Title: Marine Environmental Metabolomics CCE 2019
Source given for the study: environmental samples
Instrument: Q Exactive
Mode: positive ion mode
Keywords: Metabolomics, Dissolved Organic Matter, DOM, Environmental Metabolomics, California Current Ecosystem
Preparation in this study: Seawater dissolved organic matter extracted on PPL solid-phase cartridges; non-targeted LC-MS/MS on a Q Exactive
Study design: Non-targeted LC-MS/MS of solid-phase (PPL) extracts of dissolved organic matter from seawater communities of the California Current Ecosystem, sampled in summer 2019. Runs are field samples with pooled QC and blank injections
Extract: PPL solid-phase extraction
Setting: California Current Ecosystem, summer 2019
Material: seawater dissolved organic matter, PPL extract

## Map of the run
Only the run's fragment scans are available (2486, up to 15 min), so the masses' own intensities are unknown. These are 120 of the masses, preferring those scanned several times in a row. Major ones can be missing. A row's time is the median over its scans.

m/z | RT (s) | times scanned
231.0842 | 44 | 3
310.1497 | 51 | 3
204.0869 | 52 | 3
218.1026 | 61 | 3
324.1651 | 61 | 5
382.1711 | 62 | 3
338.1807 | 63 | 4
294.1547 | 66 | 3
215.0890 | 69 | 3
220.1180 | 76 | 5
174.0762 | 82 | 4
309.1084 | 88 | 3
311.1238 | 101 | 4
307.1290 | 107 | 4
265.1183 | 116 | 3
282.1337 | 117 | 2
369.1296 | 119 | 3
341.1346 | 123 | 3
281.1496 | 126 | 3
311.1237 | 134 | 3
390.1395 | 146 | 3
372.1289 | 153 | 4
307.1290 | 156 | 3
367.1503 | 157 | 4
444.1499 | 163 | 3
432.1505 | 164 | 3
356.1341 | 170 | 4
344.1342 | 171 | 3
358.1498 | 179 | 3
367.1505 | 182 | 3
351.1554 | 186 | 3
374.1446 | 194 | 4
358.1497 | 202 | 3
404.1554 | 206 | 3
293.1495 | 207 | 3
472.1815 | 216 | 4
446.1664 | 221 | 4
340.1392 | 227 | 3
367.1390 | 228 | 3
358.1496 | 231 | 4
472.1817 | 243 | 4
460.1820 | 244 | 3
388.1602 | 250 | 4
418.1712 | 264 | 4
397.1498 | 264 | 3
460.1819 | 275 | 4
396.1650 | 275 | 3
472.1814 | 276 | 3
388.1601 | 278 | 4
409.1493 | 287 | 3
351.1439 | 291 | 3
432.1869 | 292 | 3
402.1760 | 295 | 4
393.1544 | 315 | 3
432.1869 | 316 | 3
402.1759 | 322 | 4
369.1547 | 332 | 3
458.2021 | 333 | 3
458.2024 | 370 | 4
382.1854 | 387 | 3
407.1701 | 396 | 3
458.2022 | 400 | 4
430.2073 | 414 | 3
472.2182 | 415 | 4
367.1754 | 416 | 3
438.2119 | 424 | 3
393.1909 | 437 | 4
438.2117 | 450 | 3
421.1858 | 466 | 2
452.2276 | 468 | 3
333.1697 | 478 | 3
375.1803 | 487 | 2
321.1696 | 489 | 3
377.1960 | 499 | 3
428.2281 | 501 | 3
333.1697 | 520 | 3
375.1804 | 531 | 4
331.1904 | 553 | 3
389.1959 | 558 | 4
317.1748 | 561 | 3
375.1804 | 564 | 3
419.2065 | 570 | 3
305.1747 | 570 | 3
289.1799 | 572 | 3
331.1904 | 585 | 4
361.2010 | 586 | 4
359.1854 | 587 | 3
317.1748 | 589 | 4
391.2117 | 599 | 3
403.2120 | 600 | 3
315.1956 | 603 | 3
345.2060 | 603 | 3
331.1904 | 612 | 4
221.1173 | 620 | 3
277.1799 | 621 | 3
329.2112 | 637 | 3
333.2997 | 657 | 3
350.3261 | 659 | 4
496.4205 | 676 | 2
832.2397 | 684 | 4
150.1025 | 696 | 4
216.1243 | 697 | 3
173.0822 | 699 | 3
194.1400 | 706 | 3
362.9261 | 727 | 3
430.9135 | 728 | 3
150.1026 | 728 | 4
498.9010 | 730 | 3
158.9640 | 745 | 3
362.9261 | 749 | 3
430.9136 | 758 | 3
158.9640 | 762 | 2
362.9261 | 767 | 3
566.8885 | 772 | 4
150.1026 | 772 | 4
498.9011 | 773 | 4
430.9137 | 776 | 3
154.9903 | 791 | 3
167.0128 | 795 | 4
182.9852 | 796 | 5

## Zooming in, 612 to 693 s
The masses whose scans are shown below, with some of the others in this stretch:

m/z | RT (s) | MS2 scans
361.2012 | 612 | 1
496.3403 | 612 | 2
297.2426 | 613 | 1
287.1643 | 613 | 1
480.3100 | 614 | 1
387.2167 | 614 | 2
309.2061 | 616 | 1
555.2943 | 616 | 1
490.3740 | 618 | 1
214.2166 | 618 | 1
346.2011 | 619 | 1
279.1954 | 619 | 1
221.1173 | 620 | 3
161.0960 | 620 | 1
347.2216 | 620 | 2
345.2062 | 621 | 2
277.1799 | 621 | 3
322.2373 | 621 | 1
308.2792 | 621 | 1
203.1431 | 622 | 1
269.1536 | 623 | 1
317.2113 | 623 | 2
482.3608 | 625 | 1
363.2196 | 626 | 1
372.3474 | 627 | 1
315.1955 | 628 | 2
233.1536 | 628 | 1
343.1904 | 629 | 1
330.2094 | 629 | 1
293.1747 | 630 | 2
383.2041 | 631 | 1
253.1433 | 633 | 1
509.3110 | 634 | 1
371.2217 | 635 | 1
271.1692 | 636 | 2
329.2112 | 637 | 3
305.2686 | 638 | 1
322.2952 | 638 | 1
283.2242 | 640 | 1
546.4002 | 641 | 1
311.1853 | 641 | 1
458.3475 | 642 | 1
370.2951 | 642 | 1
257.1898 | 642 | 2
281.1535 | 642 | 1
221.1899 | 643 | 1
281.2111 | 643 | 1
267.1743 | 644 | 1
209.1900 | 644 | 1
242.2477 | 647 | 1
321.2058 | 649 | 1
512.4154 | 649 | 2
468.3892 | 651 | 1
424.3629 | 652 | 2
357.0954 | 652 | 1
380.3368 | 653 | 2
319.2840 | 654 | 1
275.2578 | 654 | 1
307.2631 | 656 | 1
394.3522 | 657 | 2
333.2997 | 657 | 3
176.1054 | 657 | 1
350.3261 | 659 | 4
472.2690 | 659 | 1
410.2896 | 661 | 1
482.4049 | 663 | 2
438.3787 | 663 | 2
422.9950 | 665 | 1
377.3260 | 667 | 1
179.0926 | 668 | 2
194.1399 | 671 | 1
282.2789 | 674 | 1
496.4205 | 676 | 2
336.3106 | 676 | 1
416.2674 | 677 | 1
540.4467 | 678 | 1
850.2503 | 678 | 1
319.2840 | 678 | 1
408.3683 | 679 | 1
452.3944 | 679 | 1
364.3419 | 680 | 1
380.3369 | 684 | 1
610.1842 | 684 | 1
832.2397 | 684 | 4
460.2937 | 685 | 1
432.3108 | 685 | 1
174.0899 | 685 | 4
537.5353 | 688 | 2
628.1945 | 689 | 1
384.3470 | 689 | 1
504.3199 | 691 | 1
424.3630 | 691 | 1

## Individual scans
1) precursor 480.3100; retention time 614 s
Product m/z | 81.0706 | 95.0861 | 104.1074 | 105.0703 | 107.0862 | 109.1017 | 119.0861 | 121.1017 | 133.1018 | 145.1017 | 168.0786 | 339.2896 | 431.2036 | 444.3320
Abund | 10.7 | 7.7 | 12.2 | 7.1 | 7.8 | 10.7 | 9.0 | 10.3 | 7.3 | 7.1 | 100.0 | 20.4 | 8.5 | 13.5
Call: Tentatively the lipid LPE 18:1 (C23H46NO7P, [M+H]+). (p = 0.50).
Peak assignments:
  339.2896 C21H39O3+ loss of C2H8NO4P
  168.0786 C5H15NO3P+
  145.1017 C11H13+
  133.1018 C10H13+
  121.1017 C9H13+
  119.0861 C9H11+
  109.1017 C8H13+
  107.0862 C8H11+
  105.0703 C8H9+
  104.1074 C5H14NO+
  95.0861 C7H11+
  81.0706 C6H9+

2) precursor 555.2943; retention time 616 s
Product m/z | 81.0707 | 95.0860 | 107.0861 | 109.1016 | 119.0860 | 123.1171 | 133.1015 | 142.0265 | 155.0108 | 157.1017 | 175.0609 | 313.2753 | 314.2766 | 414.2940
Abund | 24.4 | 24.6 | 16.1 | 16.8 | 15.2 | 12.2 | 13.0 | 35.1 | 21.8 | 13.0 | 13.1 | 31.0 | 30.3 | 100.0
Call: Best ion formula, uncertain: C25H48O11P+. A better scan would help confirm this. (p = 0.78).
Peak assignments:
  313.2753 C19H37O3+
  175.0609 C7H11O5+
  155.0108 C3H8O5P+
  142.0265 C6H6O4+•
  133.1015 C10H13+
  123.1171 C9H15+
  119.0860 C9H11+
  109.1016 C8H13+
  107.0861 C8H11+
  95.0860 C7H11+
  81.0707 C6H9+

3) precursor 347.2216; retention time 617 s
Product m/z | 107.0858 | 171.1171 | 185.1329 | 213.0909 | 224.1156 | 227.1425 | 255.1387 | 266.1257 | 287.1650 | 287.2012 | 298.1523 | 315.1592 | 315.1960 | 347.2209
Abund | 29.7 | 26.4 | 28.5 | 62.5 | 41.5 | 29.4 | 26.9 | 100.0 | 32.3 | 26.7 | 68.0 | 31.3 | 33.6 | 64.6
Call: The ion is C21H31O4+. (p = 0.99).
Peak assignments:
  347.2209 C21H31O4+ precursor
  315.1960 C20H27O3+ loss of CH4O
  287.2012 C19H27O2+ loss of C2H4O2
  287.1650 C18H23O3+ loss of C3H8O
  185.1329 C14H17+ loss of C7H14O4
  171.1171 C13H15+ loss of C8H16O4
  107.0858 C8H11+

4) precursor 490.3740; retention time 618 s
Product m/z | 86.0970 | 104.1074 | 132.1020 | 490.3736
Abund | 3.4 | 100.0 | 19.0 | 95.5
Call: [M+H]+ of C26H51NO7; probably LDGCC 16:0, CCCCCCCCCCCCCCCC(=O)OCC(O)COC(OCC[N+](C)(C)C)C(=O)[O-] or a near isomer. (p = 0.84).
Peak assignments:
  490.3736 C26H52NO7+ precursor
  132.1020 C6H14NO2+
  104.1074 C5H14NO+

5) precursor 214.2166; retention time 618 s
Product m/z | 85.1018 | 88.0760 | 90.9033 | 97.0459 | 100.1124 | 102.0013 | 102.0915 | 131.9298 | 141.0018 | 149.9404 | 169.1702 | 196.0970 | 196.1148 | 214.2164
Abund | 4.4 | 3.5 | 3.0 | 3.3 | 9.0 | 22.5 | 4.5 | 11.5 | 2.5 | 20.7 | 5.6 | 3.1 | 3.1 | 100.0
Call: Best ion formula, uncertain: C13H28NO+.

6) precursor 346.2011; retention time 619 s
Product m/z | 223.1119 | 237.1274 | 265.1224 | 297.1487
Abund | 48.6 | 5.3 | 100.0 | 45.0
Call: Likely formula C20H24O4 ([M+NH4]+, ion C20H28NO4+). (p = 0.90).
Peak assignments:
  297.1487 C19H21O3+
  265.1224 C18H17O2+
  237.1274 C17H17O+

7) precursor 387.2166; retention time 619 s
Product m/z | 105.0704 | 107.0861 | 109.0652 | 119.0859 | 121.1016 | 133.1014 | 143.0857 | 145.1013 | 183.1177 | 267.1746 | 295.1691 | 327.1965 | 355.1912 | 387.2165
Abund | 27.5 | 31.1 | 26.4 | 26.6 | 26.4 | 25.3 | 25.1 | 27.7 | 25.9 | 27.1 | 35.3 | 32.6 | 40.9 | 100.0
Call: The ion is C23H31O5+. (p = 0.99).
Peak assignments:
  387.2165 C23H31O5+ precursor
  355.1912 C22H27O4+ loss of CH4O
  327.1965 C21H27O3+ loss of C2H4O2
  295.1691 C20H23O2+ loss of C3H8O3
  267.1746 C19H23O+ loss of C4H8O4
  183.1177 C14H15+
  145.1013 C11H13+
  143.0857 C11H11+
  133.1014 C10H13+
  121.1016 C9H13+
  119.0859 C9H11+
  109.0652 C7H9O+
  107.0861 C8H11+
  105.0704 C8H9+

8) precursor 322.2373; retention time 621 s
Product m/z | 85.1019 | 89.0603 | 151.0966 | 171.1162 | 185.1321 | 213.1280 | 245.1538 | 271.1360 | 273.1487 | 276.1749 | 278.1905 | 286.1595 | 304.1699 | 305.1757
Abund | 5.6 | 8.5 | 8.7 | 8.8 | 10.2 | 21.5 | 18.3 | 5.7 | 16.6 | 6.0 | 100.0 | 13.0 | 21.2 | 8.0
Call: Likely formula C19H28O3 ([M+NH4]+, ion C19H32NO3+). Much of the strong signal is not assigned to this ion.

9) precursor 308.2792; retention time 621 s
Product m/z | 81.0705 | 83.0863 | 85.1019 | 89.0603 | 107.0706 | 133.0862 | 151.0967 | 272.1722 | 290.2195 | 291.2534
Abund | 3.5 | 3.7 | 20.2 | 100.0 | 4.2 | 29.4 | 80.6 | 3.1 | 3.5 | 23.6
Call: [M+NH4]+ of C16H34O4; a weak lead is 2-[2-(2-decoxyethoxy)ethoxy]ethanol, CCCCCCCCCCOCCOCCOCCO or something close to it. (p = 0.56). Likely class: Organooxygen compounds.
Peak assignments:
  291.2534 C16H35O4+ loss of NH3
  151.0967 C6H15O4+ loss of C10H23N
  107.0706 C4H11O3+
  85.1019 C6H13+

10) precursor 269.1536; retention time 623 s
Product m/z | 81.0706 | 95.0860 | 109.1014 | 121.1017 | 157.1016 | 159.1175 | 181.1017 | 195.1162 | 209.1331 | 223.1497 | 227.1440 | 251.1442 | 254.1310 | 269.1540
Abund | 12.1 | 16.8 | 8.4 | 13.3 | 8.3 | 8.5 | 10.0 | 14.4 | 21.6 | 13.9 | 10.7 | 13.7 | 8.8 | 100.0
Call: The ion is C18H21O2+. (p = 0.99).
Peak assignments:
  269.1540 C18H21O2+ precursor
  254.1310 C17H18O2+•
  251.1442 C18H19O+ loss of H2O
  227.1440 C16H19O+ loss of C2H2O
  223.1497 C17H19+ loss of CH2O2
  209.1331 C16H17+ loss of C2H4O2
  181.1017 C14H13+ loss of C4H8O2
  159.1175 C12H15+ loss of C6H6O2
  121.1017 C9H13+ loss of C9H8O2
  109.1014 C8H13+ loss of C10H8O2
  95.0860 C7H11+ loss of C11H10O2
  81.0706 C6H9+ loss of C12H12O2

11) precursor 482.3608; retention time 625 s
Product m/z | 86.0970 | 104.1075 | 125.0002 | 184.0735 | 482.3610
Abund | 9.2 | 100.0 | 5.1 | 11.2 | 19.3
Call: Probably LPC O-16:0, C24H52NO6P, as [M+H]+. (p = 0.84).
Peak assignments:
  482.3610 C24H53NO6P+ precursor
  184.0735 C5H15NO4P+
  125.0002 C2H6O4P+
  104.1075 C5H14NO+
  86.0970 C5H12N+

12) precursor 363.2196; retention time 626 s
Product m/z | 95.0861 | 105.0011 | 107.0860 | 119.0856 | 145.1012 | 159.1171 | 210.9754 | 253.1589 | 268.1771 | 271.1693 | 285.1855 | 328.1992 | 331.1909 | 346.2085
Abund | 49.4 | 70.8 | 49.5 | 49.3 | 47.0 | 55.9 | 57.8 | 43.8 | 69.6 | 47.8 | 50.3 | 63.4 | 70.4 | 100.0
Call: Likely formula C18H34O5S ([M+H]+, ion C18H35O5S+). (p = 0.91). Likely class: Carboxylic acids and derivatives. A better scan would help confirm this.
Peak assignments:
  159.1171 C12H15+
  145.1012 C11H13+
  119.0856 C9H11+
  107.0860 C8H11+
  105.0011 C3H5O2S+
  95.0861 C7H11+
Candidates for C18H34O5S [M+H]+, with the chance of each:
  CCCCCCCCCCCCOC(=O)CCS(=O)CCC(=O)O (in silico): 11%
  none of these: 89%

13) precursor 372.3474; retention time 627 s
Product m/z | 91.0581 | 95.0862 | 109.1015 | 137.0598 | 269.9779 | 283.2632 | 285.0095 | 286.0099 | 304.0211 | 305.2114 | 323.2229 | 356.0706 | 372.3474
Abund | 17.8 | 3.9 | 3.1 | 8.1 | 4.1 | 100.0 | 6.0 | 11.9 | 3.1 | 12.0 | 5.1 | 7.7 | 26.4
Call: [M]+ of C22H46NO3; a weak lead is 2-hexadecanoyloxyethyl-(2-hydroxyethyl)-dimethylazanium, CCCCCCCCCCCCCCCC(=O)OCC[N+](C)(C)CCO or something close to it. A better scan would help confirm this. (p = 0.68).
Peak assignments:
  372.3474 C22H46NO3+ precursor
  283.2632 C18H35O2+ loss of C4H11NO

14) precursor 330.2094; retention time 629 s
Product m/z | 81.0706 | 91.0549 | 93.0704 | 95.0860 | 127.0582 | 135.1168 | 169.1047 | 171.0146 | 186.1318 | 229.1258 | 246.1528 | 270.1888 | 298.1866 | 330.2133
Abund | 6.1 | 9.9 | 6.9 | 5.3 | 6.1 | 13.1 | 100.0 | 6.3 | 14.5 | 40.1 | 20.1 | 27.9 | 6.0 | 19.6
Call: Likely formula C17H31NO3S ([M+H]+, ion C17H32NO3S+). (p = 0.89).
Peak assignments:
  330.2133 C17H32NO3S+ precursor
  270.1888 C15H28NOS+ loss of C2H4O2
  246.1528 C12H24NO2S+ loss of C5H8O
  229.1258 C12H21O2S+ loss of C5H11NO
  186.1318 C10H20NS+ loss of C7H12O3
  169.1047 C10H17S+ loss of C7H15NO3
  135.1168 C10H15+ loss of C7H17NO3S
  127.0582 C7H11S+
  95.0860 C7H11+
  93.0704 C7H9+
  91.0549 C7H7+
  81.0706 C6H9+

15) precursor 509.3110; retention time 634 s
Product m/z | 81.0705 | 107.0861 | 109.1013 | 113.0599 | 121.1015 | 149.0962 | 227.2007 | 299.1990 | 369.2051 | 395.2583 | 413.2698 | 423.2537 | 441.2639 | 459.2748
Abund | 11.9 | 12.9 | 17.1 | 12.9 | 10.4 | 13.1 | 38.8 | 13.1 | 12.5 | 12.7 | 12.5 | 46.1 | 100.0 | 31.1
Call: Likely formula C28H44O8 ([M+H]+, ion C28H45O8+). (p = 0.93).
Peak assignments:
  459.2748 C27H39O6+
  441.2639 C27H37O5+
  423.2537 C27H35O4+
  413.2698 C26H37O4+
  395.2583 C26H35O3+
  227.2007 C14H27O2+
  149.0962 C10H13O+
  121.1015 C9H13+
  113.0599 C6H9O2+
  109.1013 C8H13+
  107.0861 C8H11+
  81.0705 C6H9+

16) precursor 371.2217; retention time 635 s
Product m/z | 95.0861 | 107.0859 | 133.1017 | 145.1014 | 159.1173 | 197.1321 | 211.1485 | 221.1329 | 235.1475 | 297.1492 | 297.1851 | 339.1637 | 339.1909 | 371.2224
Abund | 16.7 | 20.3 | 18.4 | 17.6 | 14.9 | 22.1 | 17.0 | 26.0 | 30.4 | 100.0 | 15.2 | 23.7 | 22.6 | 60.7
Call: The ion is C23H31O4+. (p = 0.99).
Peak assignments:
  371.2224 C23H31O4+ precursor
  297.1851 C20H25O2+ loss of C3H6O2
  297.1492 C19H21O3+ loss of C4H10O
  221.1329 C17H17+ loss of C6H14O4
  211.1485 C16H19+ loss of C7H12O4
  159.1173 C12H15+
  145.1014 C11H13+
  133.1017 C10H13+
  107.0859 C8H11+
  95.0861 C7H11+

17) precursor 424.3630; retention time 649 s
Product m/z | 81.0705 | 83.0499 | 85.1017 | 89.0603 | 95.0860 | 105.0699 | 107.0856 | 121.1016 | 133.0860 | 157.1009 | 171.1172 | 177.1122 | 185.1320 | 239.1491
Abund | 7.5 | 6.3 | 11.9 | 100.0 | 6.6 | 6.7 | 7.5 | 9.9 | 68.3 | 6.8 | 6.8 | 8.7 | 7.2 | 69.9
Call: [M+NH4]+ of C22H46O6; probably Laureth-5, CCCCCCCCCCCCOCCOCCOCCOCCOCCO or a near isomer. (p = 0.74). Likely class: Organooxygen compounds.
Peak assignments:
  239.1491 C10H23O6+ loss of C12H27N
  171.1172 C13H15+
  121.1016 C9H13+
  107.0856 C8H11+
  105.0699 C8H9+
  95.0860 C7H11+
  85.1017 C6H13+
  83.0499 C5H7O+
  81.0705 C6H9+

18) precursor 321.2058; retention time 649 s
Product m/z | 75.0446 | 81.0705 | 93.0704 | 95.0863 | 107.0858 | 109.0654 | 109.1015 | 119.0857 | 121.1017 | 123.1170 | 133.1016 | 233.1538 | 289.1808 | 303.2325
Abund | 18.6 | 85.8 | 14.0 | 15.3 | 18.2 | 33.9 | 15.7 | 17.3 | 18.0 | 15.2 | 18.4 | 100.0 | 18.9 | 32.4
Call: Likely formula C19H28O4 ([M+H]+, ion C19H29O4+). (p = 0.84).
Peak assignments:
  289.1808 C18H25O3+ loss of CH4O
  233.1538 C15H21O2+ loss of C4H8O2
  133.1016 C10H13+ loss of C9H16O4
  123.1170 C9H15+ loss of C10H14O4
  121.1017 C9H13+
  119.0857 C9H11+
  109.1015 C8H13+
  109.0654 C7H9O+
  107.0858 C8H11+
  95.0863 C7H11+
  93.0704 C7H9+
  81.0705 C6H9+
  75.0446 C3H7O2+

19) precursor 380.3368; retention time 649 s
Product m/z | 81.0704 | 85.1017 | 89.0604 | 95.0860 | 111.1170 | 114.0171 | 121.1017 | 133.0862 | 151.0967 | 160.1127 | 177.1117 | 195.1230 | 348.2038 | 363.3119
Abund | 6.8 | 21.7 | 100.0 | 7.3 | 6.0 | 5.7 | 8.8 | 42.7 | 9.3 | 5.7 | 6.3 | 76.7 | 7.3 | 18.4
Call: [M+NH4]+ of C20H42O5; probably 3,6,9,12-Tetraoxatetracosan-1-ol, CCCCCCCCCCCCOCCOCCOCCOCCO or a near isomer. (p = 0.80). Likely class: Organooxygen compounds.
Peak assignments:
  363.3119 C20H43O5+ loss of NH3
  195.1230 C8H19O5+ loss of C12H27N
  151.0967 C6H15O4+
  121.1017 C9H13+
  111.1170 C8H15+
  95.0860 C7H11+
  85.1017 C6H13+
  81.0704 C6H9+

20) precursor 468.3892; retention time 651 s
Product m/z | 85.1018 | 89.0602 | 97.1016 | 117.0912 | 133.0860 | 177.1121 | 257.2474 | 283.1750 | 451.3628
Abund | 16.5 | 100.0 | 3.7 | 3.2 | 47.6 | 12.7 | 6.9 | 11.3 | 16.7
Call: Likely formula C24H50O7 ([M+NH4]+, ion C24H54NO7+). (p = 0.82). Likely class: Organooxygen compounds.
Peak assignments:
  451.3628 C24H51O7+ loss of NH3
  283.1750 C12H27O7+ loss of C12H27N
  257.2474 C16H33O2+
  85.1018 C6H13+
Candidates for C24H50O7 [M+NH4]+, with the chance of each:
  Hexaethylene glycol monododecyl ether, CCCCCCCCCCCCOCCOCCOCCOCCOCCOCCO: 38%
  CCCCCCCCCCC(C)OCCOCCOCCOCCOCCOCCO (in silico): 5%
  none of these: 57%

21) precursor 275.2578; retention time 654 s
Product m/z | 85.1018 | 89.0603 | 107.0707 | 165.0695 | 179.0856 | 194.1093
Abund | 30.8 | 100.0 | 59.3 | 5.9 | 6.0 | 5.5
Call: [M+H]+ of C16H34O3; a weak lead is 2-(2-dodecoxyethoxy)ethanol, CCCCCCCCCCCCOCCOCCO or something close to it. (p = 0.57). Likely class: Organooxygen compounds.
Peak assignments:
  107.0707 C4H11O3+ loss of C12H24
  85.1018 C6H13+ loss of C10H22O3

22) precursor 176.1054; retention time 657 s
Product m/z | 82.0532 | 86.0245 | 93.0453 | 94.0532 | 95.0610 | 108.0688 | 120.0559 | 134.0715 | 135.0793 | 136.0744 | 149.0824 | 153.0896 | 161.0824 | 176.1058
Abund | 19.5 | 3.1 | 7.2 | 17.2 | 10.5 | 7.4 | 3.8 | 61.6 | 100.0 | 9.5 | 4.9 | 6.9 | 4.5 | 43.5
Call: Low-mass fragments fit 134.0715 C7H8N3+.

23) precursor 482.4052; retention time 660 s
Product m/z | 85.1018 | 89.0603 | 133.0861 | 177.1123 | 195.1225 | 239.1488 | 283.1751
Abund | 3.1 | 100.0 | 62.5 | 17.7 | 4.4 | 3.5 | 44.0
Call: Likely formula C25H52O7 ([M+NH4]+, ion C25H56NO7+). (p = 0.88). Likely class: Organooxygen compounds.
Peak assignments:
  283.1751 C12H27O7+ loss of C13H29N
  195.1225 C8H19O5+
Candidates for C25H52O7 [M+NH4]+, with the chance of each:
  CCCCCCCCCCCCCOCCOCCOCCOCCOCCOCCO: 27%
  CCCCCCCCCCCC(C)OCCOCCOCCOCCOCCOCCO (in silico): 8%
  none of these: 65%

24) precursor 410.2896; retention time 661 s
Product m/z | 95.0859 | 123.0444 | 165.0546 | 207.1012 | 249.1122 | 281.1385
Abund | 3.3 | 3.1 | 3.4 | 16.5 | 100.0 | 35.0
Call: Tentative formulas, best first: C23H40NO5+ 0.30.

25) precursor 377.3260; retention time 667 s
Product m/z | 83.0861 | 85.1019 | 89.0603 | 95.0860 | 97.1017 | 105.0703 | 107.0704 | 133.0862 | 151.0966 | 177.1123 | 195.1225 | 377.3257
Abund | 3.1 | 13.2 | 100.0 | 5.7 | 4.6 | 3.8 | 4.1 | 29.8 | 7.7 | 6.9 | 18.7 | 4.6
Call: [M+H]+ of C21H44O5; a weak lead is 2-[2-[2-(2-tridecoxyethoxy)ethoxy]ethoxy]ethanol, CCCCCCCCCCCCCOCCOCCOCCOCCO or something close to it. (p = 0.62). Likely class: Organooxygen compounds.
Peak assignments:
  377.3257 C21H45O5+ precursor
  195.1225 C8H19O5+ loss of C13H26
  151.0966 C6H15O4+
  107.0704 C4H11O3+
  97.1017 C7H13+
  95.0860 C7H11+
  85.1019 C6H13+

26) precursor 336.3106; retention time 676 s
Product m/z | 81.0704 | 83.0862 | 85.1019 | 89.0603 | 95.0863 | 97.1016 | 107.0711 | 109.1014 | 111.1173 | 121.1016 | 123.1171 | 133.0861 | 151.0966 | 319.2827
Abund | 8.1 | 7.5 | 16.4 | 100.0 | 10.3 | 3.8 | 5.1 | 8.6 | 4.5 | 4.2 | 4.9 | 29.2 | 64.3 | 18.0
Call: [M+NH4]+ of C18H38O4; probably Triethylene Glycol Monododecyl Ether, CCCCCCCCCCCCOCCOCCOCCO or a near isomer. (p = 0.77).
Peak assignments:
  151.0966 C6H15O4+ loss of C12H27N
  123.1171 C9H15+
  121.1016 C9H13+
  111.1173 C8H15+
  109.1014 C8H13+
  107.0711 C4H11O3+
  95.0863 C7H11+
  85.1019 C6H13+
  83.0862 C6H11+
  81.0704 C6H9+

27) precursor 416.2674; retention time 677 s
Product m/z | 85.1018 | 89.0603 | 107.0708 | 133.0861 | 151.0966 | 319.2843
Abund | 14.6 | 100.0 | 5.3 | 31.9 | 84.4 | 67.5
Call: [M+NH4]+ of C18H38O7S; probably 2-[2-(2-dodecoxyethoxy)ethoxy]ethyl hydrogen sulfate, CCCCCCCCCCCCOCCOCCOCCOS(=O)(=O)O or a near isomer. (p = 0.70). Likely class: Organic sulfuric acids and derivatives.
Peak assignments:
  319.2843 C18H39O4+ loss of H3NO3S
  151.0966 C6H15O4+
  133.0861 C6H13O3+
  107.0708 C4H11O3+
  89.0603 C4H9O2+
  85.1018 C6H13+

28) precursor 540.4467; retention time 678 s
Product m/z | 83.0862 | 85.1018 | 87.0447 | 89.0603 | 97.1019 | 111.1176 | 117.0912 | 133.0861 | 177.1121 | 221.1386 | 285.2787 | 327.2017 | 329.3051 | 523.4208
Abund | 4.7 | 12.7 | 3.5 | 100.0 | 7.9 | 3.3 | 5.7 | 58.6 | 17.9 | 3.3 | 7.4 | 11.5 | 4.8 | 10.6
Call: [M+NH4]+ of C28H58O8; a weak lead is CCCCCCCCCCCCCCOCCOCCOCCOCCOCCOCCOCCO or something close to it. (p = 0.52). Likely class: Organooxygen compounds.
Peak assignments:
  523.4208 C28H59O8+ loss of NH3
  327.2017 C14H31O8+
  285.2787 C18H37O2+
  117.0912 C6H13O2+
  97.1019 C7H13+
  85.1018 C6H13+
  83.0862 C6H11+

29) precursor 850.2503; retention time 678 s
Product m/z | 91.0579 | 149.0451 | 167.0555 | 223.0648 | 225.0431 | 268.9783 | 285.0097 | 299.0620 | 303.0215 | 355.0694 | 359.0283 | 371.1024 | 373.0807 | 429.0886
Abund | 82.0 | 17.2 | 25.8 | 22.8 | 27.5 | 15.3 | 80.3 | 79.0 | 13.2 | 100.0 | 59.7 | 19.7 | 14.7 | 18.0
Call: Reads as siloxane background ion. (p = 0.95)

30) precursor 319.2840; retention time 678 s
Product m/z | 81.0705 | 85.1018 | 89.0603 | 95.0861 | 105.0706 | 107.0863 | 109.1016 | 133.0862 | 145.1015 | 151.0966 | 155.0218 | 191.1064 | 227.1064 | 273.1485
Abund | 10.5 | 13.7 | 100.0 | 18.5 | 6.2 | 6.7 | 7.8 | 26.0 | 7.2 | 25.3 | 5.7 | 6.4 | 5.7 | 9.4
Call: Appears at about the same time as scan 26, and the two masses fit one molecule, C18H38O4, as [M+NH4]+ there and [M+H]+ here. [M+H]+ of C18H38O4; probably Triethylene Glycol Monododecyl Ether, CCCCCCCCCCCCOCCOCCOCCO or a near isomer. (p = 0.76). Likely class: Organooxygen compounds.
Peak assignments:
  151.0966 C6H15O4+ loss of C12H24
  109.1016 C8H13+
  107.0863 C8H11+
  105.0706 C8H9+
  95.0861 C7H11+
  85.1018 C6H13+
  81.0705 C6H9+

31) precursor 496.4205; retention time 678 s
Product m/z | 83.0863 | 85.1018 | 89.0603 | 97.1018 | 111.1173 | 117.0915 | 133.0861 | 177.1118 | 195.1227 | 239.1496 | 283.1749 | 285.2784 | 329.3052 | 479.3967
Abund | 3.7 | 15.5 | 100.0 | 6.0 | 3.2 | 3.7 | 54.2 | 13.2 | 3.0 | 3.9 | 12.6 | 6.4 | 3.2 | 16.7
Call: [M+NH4]+ of C26H54O7; a weak lead is 3,6,9,12,15,18-Hexaoxadotriacontan-1-ol, CCCCCCCCCCCCCCOCCOCCOCCOCCOCCOCCO or something close to it. (p = 0.59). Likely class: Organooxygen compounds.
Peak assignments:
  479.3967 C26H55O7+ loss of NH3
  97.1018 C7H13+
  85.1018 C6H13+

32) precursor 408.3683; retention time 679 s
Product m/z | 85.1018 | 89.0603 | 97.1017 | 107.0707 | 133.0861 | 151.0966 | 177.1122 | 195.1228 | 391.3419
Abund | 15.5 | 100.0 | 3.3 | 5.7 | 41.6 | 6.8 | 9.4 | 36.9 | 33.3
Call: [M+NH4]+ of C22H46O5; a weak lead is 2-[2-[2-(2-tetradecoxyethoxy)ethoxy]ethoxy]ethanol, CCCCCCCCCCCCCCOCCOCCOCCOCCO or something close to it. (p = 0.69). Likely class: Organooxygen compounds.
Peak assignments:
  391.3419 C22H47O5+ loss of NH3
  195.1228 C8H19O5+
  151.0966 C6H15O4+
  107.0707 C4H11O3+
  85.1018 C6H13+

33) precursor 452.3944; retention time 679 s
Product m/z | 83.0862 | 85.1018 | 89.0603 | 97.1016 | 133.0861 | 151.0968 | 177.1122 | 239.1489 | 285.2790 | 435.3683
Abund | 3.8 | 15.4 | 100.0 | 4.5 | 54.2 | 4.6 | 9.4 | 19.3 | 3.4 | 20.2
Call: [M+NH4]+ of C24H50O6; probably CCCCCCCCCCCCCCOCCOCCOCCOCCOCCO or a near isomer. (p = 0.73). Likely class: Organooxygen compounds.
Peak assignments:
  435.3683 C24H51O6+ loss of NH3
  239.1489 C10H23O6+
  151.0968 C6H15O4+
  97.1016 C7H13+
  85.1018 C6H13+

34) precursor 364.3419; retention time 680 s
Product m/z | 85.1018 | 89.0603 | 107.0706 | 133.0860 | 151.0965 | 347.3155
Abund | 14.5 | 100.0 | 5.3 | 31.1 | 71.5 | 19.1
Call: [M+NH4]+ of C20H42O4; a weak lead is 2-[2-(2-tetradecoxyethoxy)ethoxy]ethanol, CCCCCCCCCCCCCCOCCOCCOCCO or something close to it. (p = 0.61). Likely class: Organooxygen compounds.
Peak assignments:
  347.3155 C20H43O4+ loss of NH3
  151.0965 C6H15O4+
  107.0706 C4H11O3+
  85.1018 C6H13+

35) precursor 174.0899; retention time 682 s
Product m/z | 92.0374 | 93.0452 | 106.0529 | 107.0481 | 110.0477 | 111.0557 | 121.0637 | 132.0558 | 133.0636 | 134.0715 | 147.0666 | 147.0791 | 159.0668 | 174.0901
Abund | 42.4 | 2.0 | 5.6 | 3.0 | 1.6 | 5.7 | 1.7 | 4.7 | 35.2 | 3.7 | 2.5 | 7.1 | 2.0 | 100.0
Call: Precursor loses HCN to 147.0791. Low-mass fragments fit 134.0715 C7H8N3+, 132.0558 C7H6N3+.

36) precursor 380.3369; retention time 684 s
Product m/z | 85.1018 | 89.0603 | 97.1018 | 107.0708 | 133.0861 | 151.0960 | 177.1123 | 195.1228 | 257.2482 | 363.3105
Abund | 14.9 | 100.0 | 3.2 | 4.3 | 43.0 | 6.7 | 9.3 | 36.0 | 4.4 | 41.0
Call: [M+NH4]+ of C20H42O5; probably 3,6,9,12-Tetraoxatetracosan-1-ol, CCCCCCCCCCCCOCCOCCOCCOCCO or a near isomer. (p = 0.83). Likely class: Organooxygen compounds.
Peak assignments:
  363.3105 C20H43O5+ loss of NH3
  195.1228 C8H19O5+ loss of C12H27N
  151.0960 C6H15O4+
  107.0708 C4H11O3+
  85.1018 C6H13+

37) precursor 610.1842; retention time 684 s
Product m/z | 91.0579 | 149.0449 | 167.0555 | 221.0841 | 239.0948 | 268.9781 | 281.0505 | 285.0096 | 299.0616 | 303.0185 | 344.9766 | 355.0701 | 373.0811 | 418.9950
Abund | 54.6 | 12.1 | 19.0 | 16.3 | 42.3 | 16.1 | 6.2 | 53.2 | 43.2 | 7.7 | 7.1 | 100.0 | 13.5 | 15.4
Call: Reads as siloxane background ion. (p = 0.95)

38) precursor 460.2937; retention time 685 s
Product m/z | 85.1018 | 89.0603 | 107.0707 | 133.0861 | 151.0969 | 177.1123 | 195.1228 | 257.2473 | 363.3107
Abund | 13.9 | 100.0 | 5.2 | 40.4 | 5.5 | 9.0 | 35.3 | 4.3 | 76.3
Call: [M+NH4]+ of C20H42O8S; probably CCCCCCCCCCCCOCCOCCOCCOCCOS(=O)(=O)O or a near isomer. (p = 0.75). Likely class: Organic sulfuric acids and derivatives.
Peak assignments:
  363.3107 C20H43O5+ loss of H3NO3S
  195.1228 C8H19O5+
  177.1123 C8H17O4+
  151.0969 C6H15O4+
  133.0861 C6H13O3+
  107.0707 C4H11O3+
  89.0603 C4H9O2+
  85.1018 C6H13+

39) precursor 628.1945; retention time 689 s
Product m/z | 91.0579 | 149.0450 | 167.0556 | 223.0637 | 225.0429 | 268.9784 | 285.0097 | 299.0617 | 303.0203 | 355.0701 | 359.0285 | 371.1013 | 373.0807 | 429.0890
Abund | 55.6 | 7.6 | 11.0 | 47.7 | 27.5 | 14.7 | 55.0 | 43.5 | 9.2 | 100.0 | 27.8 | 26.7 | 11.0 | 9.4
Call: Reads as siloxane background ion. (p = 0.95)

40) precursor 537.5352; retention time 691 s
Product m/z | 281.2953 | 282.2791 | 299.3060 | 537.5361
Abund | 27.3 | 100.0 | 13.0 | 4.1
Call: [M+H]+ of C34H68N2O2; probably N-[2-(hexadecanoylamino)ethyl]hexadecanamide, CCCCCCCCCCCCCCCC(=O)NCCNC(=O)CCCCCCCCCCCCCCC or a near isomer. (p = 0.73). Likely class: Fatty Acyls.
Peak assignments:
  537.5361 C34H69N2O2+ precursor
  299.3060 C18H39N2O+
  282.2791 C18H36NO+
  281.2953 C18H37N2+

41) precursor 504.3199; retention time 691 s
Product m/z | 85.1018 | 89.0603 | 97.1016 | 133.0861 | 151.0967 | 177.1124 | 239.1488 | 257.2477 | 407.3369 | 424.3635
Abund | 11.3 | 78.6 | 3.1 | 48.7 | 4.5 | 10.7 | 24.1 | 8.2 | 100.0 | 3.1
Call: [M+NH4]+ of C22H46O9S; probably C12-alkyl-5-ethoxy-sulfate, CCCCCCCCCCCCOCCOCCOCCOCCOCCOS(=O)(=O)O or a near isomer. (p = 0.74). Likely class: Organic sulfuric acids and derivatives.
Peak assignments:
  407.3369 C22H47O6+ loss of H3NO3S
  257.2477 C16H33O2+
  239.1488 C10H23O6+
  177.1124 C8H17O4+
  151.0967 C6H15O4+
  133.0861 C6H13O3+
  89.0603 C4H9O2+
  85.1018 C6H13+

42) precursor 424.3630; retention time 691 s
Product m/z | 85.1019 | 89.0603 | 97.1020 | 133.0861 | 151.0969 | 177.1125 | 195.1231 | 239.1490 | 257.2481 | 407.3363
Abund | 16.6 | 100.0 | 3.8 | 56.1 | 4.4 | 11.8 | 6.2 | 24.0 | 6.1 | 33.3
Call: [M+NH4]+ of C22H46O6; probably Laureth-5, CCCCCCCCCCCCOCCOCCOCCOCCOCCO or a near isomer. (p = 0.82). Likely class: Organooxygen compounds.
Peak assignments:
  239.1490 C10H23O6+ loss of C12H27N
  195.1231 C8H19O5+
  151.0969 C6H15O4+
  85.1019 C6H13+

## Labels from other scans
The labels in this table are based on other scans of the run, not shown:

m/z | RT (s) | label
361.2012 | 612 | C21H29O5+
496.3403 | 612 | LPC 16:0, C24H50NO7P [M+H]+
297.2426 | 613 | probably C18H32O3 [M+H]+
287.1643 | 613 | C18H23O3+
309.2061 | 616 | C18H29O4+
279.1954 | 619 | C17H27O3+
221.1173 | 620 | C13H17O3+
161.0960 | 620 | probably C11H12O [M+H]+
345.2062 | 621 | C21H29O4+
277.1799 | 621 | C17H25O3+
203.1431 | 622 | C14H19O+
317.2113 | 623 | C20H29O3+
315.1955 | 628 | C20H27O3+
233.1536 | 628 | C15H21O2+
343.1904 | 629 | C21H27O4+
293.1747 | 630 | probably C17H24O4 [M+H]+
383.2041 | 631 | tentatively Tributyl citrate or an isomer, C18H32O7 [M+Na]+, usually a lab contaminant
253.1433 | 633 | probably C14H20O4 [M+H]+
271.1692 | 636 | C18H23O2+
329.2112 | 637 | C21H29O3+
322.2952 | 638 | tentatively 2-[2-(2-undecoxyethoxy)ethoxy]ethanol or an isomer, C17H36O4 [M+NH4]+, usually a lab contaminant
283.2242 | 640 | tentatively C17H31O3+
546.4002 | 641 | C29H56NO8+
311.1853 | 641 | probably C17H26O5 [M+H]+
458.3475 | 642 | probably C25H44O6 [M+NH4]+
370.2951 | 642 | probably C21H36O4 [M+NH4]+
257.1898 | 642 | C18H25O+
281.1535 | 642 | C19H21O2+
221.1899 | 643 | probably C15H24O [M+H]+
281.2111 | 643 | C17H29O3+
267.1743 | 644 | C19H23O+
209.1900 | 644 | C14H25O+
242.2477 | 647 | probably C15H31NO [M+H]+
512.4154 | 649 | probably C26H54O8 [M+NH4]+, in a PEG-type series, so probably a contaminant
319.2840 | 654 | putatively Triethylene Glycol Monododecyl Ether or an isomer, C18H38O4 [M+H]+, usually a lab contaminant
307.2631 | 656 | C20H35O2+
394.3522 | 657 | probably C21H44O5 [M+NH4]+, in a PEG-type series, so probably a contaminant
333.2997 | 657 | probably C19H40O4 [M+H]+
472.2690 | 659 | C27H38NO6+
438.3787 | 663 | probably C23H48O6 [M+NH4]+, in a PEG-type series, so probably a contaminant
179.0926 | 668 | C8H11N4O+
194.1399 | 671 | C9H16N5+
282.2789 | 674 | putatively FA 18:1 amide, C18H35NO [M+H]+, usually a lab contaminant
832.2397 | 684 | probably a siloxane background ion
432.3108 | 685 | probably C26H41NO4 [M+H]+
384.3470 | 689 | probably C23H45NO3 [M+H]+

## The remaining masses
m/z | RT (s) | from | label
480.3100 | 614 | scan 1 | tentatively LPE 18:1, C23H46NO7P [M+H]+
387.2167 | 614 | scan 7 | C23H31O5+
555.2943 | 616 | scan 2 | tentatively C25H48O11P+
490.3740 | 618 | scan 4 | likely LDGCC 16:0 or an isomer, C26H51NO7 [M+H]+
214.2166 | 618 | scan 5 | tentatively C13H28NO+
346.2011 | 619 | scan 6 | probably C20H24O4 [M+NH4]+
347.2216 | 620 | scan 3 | C21H31O4+
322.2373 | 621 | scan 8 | probably C19H28O3 [M+NH4]+ (the spectrum may be mixed)
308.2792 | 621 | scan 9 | tentatively 2-[2-(2-decoxyethoxy)ethoxy]ethanol or an isomer, C16H34O4 [M+NH4]+, usually a lab contaminant
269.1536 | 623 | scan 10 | C18H21O2+
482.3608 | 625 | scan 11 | likely LPC O-16:0, C24H52NO6P [M+H]+
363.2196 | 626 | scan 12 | probably C18H34O5S [M+H]+
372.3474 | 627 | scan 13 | tentatively 2-hexadecanoyloxyethyl-(2-hydroxyethyl)-dimethylazanium or an isomer, C22H46NO3 [M]+
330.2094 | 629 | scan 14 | probably C17H31NO3S [M+H]+
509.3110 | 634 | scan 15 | probably C28H44O8 [M+H]+
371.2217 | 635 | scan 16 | C23H31O4+
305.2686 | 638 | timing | probably [M+H]+ of the molecule that gives 322.2952 (tentatively 2-[2-(2-undecoxyethoxy)ethoxy]ethanol or an isomer), usually a lab contaminant
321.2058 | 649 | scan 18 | probably C19H28O4 [M+H]+
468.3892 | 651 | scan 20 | probably C24H50O7 [M+NH4]+, in a PEG-type series, so probably a contaminant
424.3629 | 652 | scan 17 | likely Laureth-5 or an isomer, C22H46O6 [M+NH4]+, usually a lab contaminant
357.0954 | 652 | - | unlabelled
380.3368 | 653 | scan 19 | likely 3,6,9,12-Tetraoxatetracosan-1-ol or an isomer, C20H42O5 [M+NH4]+, usually a lab contaminant
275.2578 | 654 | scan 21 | tentatively 2-(2-dodecoxyethoxy)ethanol or an isomer, C16H34O3 [M+H]+, usually a lab contaminant
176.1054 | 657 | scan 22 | unlabelled
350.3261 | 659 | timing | probably [M+NH4]+ of the molecule that gives 333.2997 (C19H40O4)
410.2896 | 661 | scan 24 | unlabelled
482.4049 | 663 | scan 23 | probably C25H52O7 [M+NH4]+, in a PEG-type series, so probably a contaminant
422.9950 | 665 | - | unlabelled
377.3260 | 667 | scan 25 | tentatively 2-[2-[2-(2-tridecoxyethoxy)ethoxy]ethoxy]ethanol or an isomer, C21H44O5 [M+H]+, usually a lab contaminant
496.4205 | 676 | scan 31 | tentatively 3,6,9,12,15,18-Hexaoxadotriacontan-1-ol or an isomer, C26H54O7 [M+NH4]+, usually a lab contaminant
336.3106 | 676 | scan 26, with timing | probably [M+NH4]+ of the molecule that gives 319.2840 (likely Triethylene Glycol Monododecyl Ether or an isomer), usually a lab contaminant
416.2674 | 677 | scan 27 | likely 2-[2-(2-dodecoxyethoxy)ethoxy]ethyl hydrogen sulfate or an isomer, C18H38O7S [M+NH4]+, usually a lab contaminant
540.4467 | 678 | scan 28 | tentatively CCCCCCCCCCCCCCOCCOCCOCCOCCOCCOCCOCCO or an isomer, C28H58O8 [M+NH4]+, usually a lab contaminant
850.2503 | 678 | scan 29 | probably a siloxane background ion
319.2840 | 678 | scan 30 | likely Triethylene Glycol Monododecyl Ether or an isomer, C18H38O4 [M+H]+, usually a lab contaminant
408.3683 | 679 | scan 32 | tentatively 2-[2-[2-(2-tetradecoxyethoxy)ethoxy]ethoxy]ethanol or an isomer, C22H46O5 [M+NH4]+, usually a lab contaminant
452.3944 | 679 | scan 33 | likely CCCCCCCCCCCCCCOCCOCCOCCOCCOCCO or an isomer, C24H50O6 [M+NH4]+, usually a lab contaminant
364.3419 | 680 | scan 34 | tentatively 2-[2-(2-tetradecoxyethoxy)ethoxy]ethanol or an isomer, C20H42O4 [M+NH4]+, usually a lab contaminant
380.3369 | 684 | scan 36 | likely 3,6,9,12-Tetraoxatetracosan-1-ol or an isomer, C20H42O5 [M+NH4]+, usually a lab contaminant
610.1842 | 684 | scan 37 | probably a siloxane background ion
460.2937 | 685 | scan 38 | likely CCCCCCCCCCCCOCCOCCOCCOCCOS(=O)(=O)O or an isomer, C20H42O8S [M+NH4]+, usually a lab contaminant
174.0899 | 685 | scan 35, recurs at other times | unlabelled (perhaps background, or a peak's tail)
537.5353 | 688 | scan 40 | likely N-[2-(hexadecanoylamino)ethyl]hexadecanamide or an isomer, C34H68N2O2 [M+H]+, usually a lab contaminant
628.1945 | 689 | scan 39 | probably a siloxane background ion
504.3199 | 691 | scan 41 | likely C12-alkyl-5-ethoxy-sulfate or an isomer, C22H46O9S [M+NH4]+, usually a lab contaminant
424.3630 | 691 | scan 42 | likely Laureth-5 or an isomer, C22H46O6 [M+NH4]+, usually a lab contaminant

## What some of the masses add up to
- At 638 s, 2 masses probably come from one molecule, tentatively 2-[2-(2-undecoxyethoxy)ethoxy]ethanol or an isomer (C17H36O4), usually a lab contaminant: 322.2952 [M+NH4]+ and 305.2686 [M+H]+.
- At 657 s, 2 masses probably come from one molecule, C19H40O4: 333.2997 [M+H]+ and 350.3261 [M+NH4]+.
- At 678 s, 2 masses probably come from one molecule, likely Triethylene Glycol Monododecyl Ether or an isomer (C18H38O4), usually a lab contaminant: 319.2840 [M+H]+ and 336.3106 [M+NH4]+.